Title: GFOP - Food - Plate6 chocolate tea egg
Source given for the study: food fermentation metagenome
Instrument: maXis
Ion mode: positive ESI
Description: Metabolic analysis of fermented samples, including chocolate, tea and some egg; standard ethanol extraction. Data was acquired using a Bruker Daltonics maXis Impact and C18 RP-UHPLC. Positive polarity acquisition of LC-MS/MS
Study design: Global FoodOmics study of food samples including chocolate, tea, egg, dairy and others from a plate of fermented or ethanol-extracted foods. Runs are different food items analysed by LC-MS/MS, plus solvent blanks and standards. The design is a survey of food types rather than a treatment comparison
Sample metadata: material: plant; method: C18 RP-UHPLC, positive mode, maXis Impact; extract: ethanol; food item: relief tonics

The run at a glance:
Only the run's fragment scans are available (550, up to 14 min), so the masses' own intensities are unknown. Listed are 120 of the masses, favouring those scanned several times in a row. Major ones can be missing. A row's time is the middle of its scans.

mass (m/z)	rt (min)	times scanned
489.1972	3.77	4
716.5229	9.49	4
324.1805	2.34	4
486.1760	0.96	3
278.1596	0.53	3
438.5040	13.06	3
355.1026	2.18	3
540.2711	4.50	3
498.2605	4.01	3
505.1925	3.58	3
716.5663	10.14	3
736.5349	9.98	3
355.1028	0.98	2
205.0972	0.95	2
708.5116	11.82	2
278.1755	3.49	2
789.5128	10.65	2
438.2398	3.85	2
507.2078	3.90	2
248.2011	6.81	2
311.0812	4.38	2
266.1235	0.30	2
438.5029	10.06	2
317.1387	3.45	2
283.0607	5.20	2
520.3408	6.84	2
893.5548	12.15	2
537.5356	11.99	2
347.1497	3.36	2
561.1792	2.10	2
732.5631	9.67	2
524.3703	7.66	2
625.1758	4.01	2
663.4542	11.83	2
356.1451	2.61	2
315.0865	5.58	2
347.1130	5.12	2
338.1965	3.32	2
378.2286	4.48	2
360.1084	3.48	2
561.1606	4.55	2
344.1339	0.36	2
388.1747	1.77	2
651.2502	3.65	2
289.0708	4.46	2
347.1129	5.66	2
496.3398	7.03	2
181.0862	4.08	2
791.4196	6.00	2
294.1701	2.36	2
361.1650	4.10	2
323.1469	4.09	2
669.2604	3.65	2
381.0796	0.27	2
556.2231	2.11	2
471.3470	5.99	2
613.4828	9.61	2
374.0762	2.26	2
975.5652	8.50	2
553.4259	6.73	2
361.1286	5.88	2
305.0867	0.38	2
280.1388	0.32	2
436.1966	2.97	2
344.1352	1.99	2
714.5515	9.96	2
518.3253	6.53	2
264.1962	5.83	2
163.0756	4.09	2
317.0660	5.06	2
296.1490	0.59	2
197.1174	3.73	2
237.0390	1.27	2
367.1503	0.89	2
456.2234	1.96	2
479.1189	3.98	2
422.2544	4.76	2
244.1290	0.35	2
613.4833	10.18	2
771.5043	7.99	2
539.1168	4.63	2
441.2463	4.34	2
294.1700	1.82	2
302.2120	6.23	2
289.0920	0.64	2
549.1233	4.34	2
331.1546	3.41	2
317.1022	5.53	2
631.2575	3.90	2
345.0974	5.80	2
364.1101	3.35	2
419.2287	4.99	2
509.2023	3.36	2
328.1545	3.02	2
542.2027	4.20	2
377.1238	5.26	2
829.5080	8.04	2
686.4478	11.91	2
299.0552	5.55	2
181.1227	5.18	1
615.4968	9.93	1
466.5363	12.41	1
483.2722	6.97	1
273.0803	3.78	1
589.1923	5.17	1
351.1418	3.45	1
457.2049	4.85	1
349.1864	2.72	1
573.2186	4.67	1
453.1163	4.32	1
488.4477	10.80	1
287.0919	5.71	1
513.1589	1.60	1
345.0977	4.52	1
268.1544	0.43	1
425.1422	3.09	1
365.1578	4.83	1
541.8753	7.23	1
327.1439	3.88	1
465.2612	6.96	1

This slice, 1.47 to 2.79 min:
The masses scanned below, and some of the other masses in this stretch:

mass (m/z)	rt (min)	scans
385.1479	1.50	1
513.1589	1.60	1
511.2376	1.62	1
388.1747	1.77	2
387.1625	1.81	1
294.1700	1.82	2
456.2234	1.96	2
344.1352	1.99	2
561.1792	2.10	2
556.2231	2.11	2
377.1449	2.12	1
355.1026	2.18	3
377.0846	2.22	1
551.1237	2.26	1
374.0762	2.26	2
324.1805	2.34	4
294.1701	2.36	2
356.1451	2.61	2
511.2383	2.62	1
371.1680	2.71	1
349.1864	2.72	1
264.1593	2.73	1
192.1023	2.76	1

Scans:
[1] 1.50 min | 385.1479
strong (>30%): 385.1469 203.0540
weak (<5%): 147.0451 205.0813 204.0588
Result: [M+Na]+ of C16H26O9; a weak lead is CC1=C(COC2OC(CO)C(O)C(O)C2O)C(C(CO)C(=O)O)CC1 or something close to it.

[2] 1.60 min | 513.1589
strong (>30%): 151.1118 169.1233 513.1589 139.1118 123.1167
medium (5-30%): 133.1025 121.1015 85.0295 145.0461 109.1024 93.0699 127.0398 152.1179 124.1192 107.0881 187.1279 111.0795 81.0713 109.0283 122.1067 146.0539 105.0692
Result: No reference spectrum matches. Formula: undetermined. Low-mass fragments fit 151.1118 C10H15O+, 139.1118 C9H15O+, 123.1167 C9H15+, 121.1015 C9H13+, 109.0283 C6H5O2+, 93.0699 C7H9+.

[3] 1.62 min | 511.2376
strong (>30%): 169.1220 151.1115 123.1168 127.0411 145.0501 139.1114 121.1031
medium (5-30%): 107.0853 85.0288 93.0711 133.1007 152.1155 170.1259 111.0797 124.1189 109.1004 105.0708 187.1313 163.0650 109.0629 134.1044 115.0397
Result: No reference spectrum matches. Formula: undetermined. Low-mass fragments fit 169.1220 C10H17O2+, 151.1115 C10H15O+, 145.0501 C6H9O4+, 139.1114 C9H15O+, 123.1168 C9H15+, 107.0853 C8H11+, 85.0288 C4H5O2+.

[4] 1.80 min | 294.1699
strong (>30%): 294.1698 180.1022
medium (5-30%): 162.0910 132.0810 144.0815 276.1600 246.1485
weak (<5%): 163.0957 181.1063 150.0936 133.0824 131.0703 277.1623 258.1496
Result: Composition C16H24NO4+; not identified further. (p = 0.98).
Peaks:
- m/z 294.1698 C16H24NO4+ (precursor)
- m/z 276.1600 C16H22NO3+
- m/z 246.1485 C15H20NO2+
- m/z 180.1022 C10H14NO2+
- m/z 162.0910 C10H12NO+
- m/z 144.0815 C10H10N+
- m/z 132.0810 C9H10N+

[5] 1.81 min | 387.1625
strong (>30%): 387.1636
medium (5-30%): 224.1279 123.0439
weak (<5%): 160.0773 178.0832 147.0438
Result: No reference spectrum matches. Formula: undetermined. Low-mass fragments fit 123.0439 C7H7O2+.

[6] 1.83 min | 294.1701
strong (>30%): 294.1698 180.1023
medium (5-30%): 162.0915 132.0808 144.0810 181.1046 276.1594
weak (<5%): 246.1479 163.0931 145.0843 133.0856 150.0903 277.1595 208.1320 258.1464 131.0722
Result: Composition C16H24NO4+; not identified further. (p = 0.98).
Peaks:
- m/z 294.1698 C16H24NO4+ (precursor)
- m/z 276.1594 C16H22NO3+
- m/z 180.1023 C10H14NO2+
- m/z 162.0915 C10H12NO+
- m/z 144.0810 C10H10N+
- m/z 132.0808 C9H10N+

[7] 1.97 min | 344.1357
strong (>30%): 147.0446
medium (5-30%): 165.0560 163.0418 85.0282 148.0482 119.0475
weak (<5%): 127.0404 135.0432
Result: [M+NH4]+ of C15H18O8; a weak lead is Coumaroyl Hexoside, O=C(C=Cc1ccc(O)cc1)OC1OC(CO)C(O)C(O)C1O or something close to it. (p = 0.57). Likely class: Cinnamic acids and derivatives.
Peaks:
- m/z 147.0446 C9H7O2+
- m/z 85.0282 C4H5O2+

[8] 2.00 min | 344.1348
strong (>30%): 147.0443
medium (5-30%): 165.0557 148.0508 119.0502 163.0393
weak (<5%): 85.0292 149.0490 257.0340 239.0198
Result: 3-[4-[(2S,3R,4S,5S,6R)-3,4,5-trihydroxy-6-(hydroxymethyl)oxan-2-yl]oxyphenyl]prop-2-enoic acid, C15H18O8, [M+NH4]+, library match (level 2). SMILES O=C(O)C=Cc1ccc(OC2OC(CO)C(O)C(O)C2O)cc1 No standard was run, so an isomer is possible. Compound class: Organic oxygen compounds / Organooxygen compounds.
Peaks:
- m/z 165.0557 C9H9O3+
- m/z 147.0443 C9H7O2+
- m/z 119.0502 C8H7O+
- m/z 85.0292 C4H5O2+

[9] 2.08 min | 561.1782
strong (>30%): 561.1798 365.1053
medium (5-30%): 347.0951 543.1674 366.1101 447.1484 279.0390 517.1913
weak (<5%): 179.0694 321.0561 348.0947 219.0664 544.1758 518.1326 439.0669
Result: Ion C22H34NaO15+, likely [M+Na]+ of C22H34O15; structure open. (p = 0.98). Likely class: Prenol lipids.
Peaks:
- m/z 561.1798 C22H34NaO15+ (precursor)
- m/z 543.1674 C22H32NaO14+
- m/z 517.1913 C21H34NaO13+
- m/z 447.1484 C17H28NaO12+
- m/z 365.1053 C12H22NaO11+
- m/z 347.0951 C12H20NaO10+
- m/z 219.0664 C12H11O4+

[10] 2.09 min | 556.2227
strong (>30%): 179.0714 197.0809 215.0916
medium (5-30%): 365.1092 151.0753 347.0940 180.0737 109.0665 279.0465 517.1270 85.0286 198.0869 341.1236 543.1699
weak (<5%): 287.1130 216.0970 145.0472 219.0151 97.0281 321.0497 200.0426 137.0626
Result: Appears at about the same time as scan 9, and together they fit one molecule, C22H34O15, as [M+Na]+ there and [M+NH4]+ here. So this ion is probably C22H38NO15+.
Peaks:
- m/z 365.1092 C14H21O11+
- m/z 287.1130 C13H19O7+
- m/z 215.0916 C10H15O5+
- m/z 197.0809 C10H13O4+
- m/z 179.0714 C10H11O3+
- m/z 151.0753 C9H11O2+
- m/z 85.0286 C4H5O2+

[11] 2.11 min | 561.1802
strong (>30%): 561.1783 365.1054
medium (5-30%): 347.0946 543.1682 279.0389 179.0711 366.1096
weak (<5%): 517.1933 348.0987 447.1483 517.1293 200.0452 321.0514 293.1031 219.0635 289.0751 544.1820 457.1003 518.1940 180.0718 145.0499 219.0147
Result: Ion C22H34NaO15+, likely [M+Na]+ of C22H34O15; structure open. (p = 0.96).
Peaks:
- m/z 561.1783 C22H34NaO15+ (precursor)
- m/z 543.1682 C22H32NaO14+
- m/z 447.1483 C17H28NaO12+
- m/z 365.1054 C12H22NaO11+
- m/z 347.0946 C12H20NaO10+
- m/z 293.1031 C15H17O6+
- m/z 219.0635 C10H12NaO4+
- m/z 179.0711 C10H11O3+

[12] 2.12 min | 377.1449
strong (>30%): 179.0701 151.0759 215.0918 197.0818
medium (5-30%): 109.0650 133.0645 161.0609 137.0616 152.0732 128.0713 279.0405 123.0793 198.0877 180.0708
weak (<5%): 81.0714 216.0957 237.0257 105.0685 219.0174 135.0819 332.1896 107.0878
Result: [M+H]+ of C16H24O10; a weak lead is loganic acid, CC1C(O)CC2C(C(=O)O)=COC(OC3OC(CO)C(O)C(O)C3O)C21 or something close to it. (p = 0.57). Likely class: Prenol lipids.
Peaks:
- m/z 215.0918 C10H15O5+
- m/z 197.0818 C10H13O4+
- m/z 179.0701 C10H11O3+
- m/z 151.0759 C9H11O2+
- m/z 133.0645 C9H9O+
- m/z 109.0650 C7H9O+
Structure candidates for C16H24O10 [M+H]+, most likely first:
- loganic acid, CC1C(O)CC2C(C(=O)O)=COC(OC3OC(CO)C(O)C(O)C3O)C21 47%
- Adoxosidic acid, O=C(O)C1=COC(OC2OC(CO)C(O)C(O)C2O)C2C(CO)CCC12 3%
- none of these 50%

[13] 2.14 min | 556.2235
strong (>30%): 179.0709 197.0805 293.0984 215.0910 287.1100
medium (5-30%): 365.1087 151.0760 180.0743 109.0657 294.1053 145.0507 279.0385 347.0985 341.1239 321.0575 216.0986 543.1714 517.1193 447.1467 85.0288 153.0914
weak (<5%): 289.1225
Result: Appears at about the same time as scan 9, and the two masses fit one molecule, C22H34O15, as [M+Na]+ there and [M+NH4]+ here. That would make the ion C22H38NO15+.
Peaks:
- m/z 365.1087 C14H21O11+
- m/z 347.0985 C14H19O10+
- m/z 289.1225 C20H17O2+
- m/z 215.0910 C10H15O5+
- m/z 197.0805 C10H13O4+
- m/z 179.0709 C10H11O3+
- m/z 153.0914 C9H13O2+
- m/z 151.0760 C9H11O2+
- m/z 109.0657 C7H9O+
- m/z 85.0288 C4H5O2+

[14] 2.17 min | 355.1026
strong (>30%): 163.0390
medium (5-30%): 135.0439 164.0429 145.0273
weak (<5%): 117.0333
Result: Neutral formula C16H18O9 ([M+H]+); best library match Chlorogenic Acid, SMILES O=C(C=Cc1ccc(O)c(O)c1)OC1CC(O)(C(=O)O)CC(O)C1O. The isomer Cryptochlorogenic acid (O=C(C=Cc1ccc(O)c(O)c1)OC1C(O)CC(O)(C(=O)O)CC1O) fits about as well. Compound class: Organic oxygen compounds > Organooxygen compounds.
Peaks:
- m/z 163.0390 C9H7O3+
- m/z 135.0439 C8H7O2+
- m/z 117.0333 C8H5O+

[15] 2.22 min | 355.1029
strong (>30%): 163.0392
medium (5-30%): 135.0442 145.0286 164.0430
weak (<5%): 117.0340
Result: Level 2: Chlorogenic Acid | C16H18O9 | [M+H]+ | O=C(C=Cc1ccc(O)c(O)c1)OC1CC(O)(C(=O)O)CC(O)C1O Could also be Cryptochlorogenic acid (O=C(C=Cc1ccc(O)c(O)c1)OC1C(O)CC(O)(C(=O)O)CC1O). (Organic oxygen compounds / Organooxygen compounds).
Peaks:
- m/z 163.0392 C9H7O3+
- m/z 145.0286 C9H5O2+
- m/z 135.0442 C8H7O2+
- m/z 117.0340 C8H5O+

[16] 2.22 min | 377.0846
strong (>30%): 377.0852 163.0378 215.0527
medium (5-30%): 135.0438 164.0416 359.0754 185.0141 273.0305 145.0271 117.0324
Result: Elutes with scan 14, and together they fit one molecule, C16H18O9, as [M+H]+ there and [M+Na]+ here. That would make the ion C16H18NaO9+.

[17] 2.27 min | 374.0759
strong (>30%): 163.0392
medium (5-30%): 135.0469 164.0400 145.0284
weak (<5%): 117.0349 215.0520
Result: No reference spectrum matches. Formula candidates: C17H16ClF3NO3+ 0.11; C20H15ClF2NO2+ 0.11.

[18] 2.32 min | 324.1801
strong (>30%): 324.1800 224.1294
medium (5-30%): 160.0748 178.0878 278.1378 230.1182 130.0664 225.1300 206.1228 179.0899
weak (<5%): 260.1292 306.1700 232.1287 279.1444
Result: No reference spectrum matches. Formula: undetermined. Mass differences fit H2O to 306.1700, C2H6O to 278.1378.

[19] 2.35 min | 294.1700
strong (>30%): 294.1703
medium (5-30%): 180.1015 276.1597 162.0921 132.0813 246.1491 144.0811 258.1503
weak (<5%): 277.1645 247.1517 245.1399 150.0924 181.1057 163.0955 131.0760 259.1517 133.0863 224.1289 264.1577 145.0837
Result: Composition C16H24NO4+; not identified further. (p = 0.98).
Peaks:
- m/z 294.1703 C16H24NO4+ (precursor)
- m/z 276.1597 C16H22NO3+
- m/z 246.1491 C15H20NO2+
- m/z 180.1015 C10H14NO2+
- m/z 162.0921 C10H12NO+
- m/z 150.0924 C9H12NO+
- m/z 144.0811 C10H10N+
- m/z 132.0813 C9H10N+

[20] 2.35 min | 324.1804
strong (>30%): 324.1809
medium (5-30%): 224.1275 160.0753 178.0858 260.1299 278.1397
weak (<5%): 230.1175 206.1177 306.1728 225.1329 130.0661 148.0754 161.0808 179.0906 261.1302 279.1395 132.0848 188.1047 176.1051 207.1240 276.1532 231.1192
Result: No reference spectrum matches. Formula: undetermined. Mass differences fit C2H6O to 278.1397. Low-mass fragments fit 148.0754 C9H10NO+.

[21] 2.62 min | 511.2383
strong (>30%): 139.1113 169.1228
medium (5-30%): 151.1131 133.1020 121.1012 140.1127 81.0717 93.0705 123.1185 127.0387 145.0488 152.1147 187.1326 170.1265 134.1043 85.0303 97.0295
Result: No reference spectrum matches. Formula: undetermined. Low-mass fragments fit 169.1228 C10H17O2+, 127.0387 C6H7O3+, 121.1012 C9H13+.

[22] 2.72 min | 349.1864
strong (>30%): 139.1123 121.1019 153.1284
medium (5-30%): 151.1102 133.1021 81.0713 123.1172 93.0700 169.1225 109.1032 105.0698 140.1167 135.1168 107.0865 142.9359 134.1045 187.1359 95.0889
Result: Composition C16H29O8+; not identified further. (p = 1.00).
Peaks:
- m/z 169.1225 C10H17O2+
- m/z 153.1284 C10H17O+
- m/z 139.1123 C9H15O+
- m/z 135.1168 C10H15+
- m/z 133.1021 C10H13+
- m/z 123.1172 C9H15+
- m/z 121.1019 C9H13+
- m/z 107.0865 C8H11+
- m/z 105.0698 C8H9+
- m/z 93.0700 C7H9+

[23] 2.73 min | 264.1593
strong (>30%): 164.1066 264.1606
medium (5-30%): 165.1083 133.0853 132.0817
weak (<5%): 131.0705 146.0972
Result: Ion C15H22NO3+, likely [M+H]+ of C15H21NO3; structure open. (p = 0.86).
Peaks:
- m/z 264.1606 C15H22NO3+ (precursor)
- m/z 164.1066 C10H14NO+
- m/z 146.0972 C10H12N+
- m/z 132.0817 C9H10N+
- m/z 131.0705 C6H11O3+

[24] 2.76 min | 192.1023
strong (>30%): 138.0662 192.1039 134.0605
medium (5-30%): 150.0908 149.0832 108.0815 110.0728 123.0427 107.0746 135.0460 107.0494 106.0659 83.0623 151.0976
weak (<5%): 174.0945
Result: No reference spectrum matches. Formula: undetermined. Mass differences fit C2H2O to 150.0908. Low-mass fragments fit 151.0976 C7H11N4+, 138.0662 C6H8N3O+, 107.0494 C7H7O+.

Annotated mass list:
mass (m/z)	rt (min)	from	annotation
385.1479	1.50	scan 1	tentatively CC1=C(COC2OC(CO)C(O)C(O)C2O)C(C(CO)C(=O)O)CC1 or an isomer, C16H26O9 [M+Na]+
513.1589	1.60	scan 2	no label
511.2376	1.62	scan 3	no label
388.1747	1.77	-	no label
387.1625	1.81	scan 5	no label
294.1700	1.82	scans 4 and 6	C16H24NO4+
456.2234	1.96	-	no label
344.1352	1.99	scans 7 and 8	putatively 3-[4-[(2S,3R,4S,5S,6R)-3,4,5-trihydroxy-6-(hydroxymethyl)oxan-2-yl]oxyphenyl]prop-2-enoic acid or an isomer, C15H18O8 [M+NH4]+
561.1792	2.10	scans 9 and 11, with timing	probably [M+Na]+ of the molecule that gives 556.2231 (C22H34O15)
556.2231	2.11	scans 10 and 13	probably C22H34O15 [M+NH4]+
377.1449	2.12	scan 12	tentatively loganic acid or an isomer, C16H24O10 [M+H]+
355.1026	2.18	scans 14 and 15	putatively Chlorogenic Acid or an isomer, C16H18O9 [M+H]+
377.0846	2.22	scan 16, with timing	probably [M+Na]+ of the molecule that gives 355.1026 (putatively Chlorogenic Acid or an isomer)
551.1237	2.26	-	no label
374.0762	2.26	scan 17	no label
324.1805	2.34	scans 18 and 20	no label
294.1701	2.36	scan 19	C16H24NO4+
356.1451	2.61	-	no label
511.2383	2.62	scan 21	no label
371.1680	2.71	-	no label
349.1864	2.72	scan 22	C16H29O8+
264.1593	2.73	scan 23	probably C15H21NO3 [M+H]+
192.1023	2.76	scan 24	no label

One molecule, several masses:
- At 2.11 min, 2 masses probably come from one molecule, C22H34O15: 556.2231 [M+NH4]+ and 561.1792 [M+Na]+.
- At 2.18 min, 2 masses probably come from one molecule, putatively Chlorogenic Acid or an isomer (C16H18O9): 355.1026 [M+H]+ and 377.0846 [M+Na]+.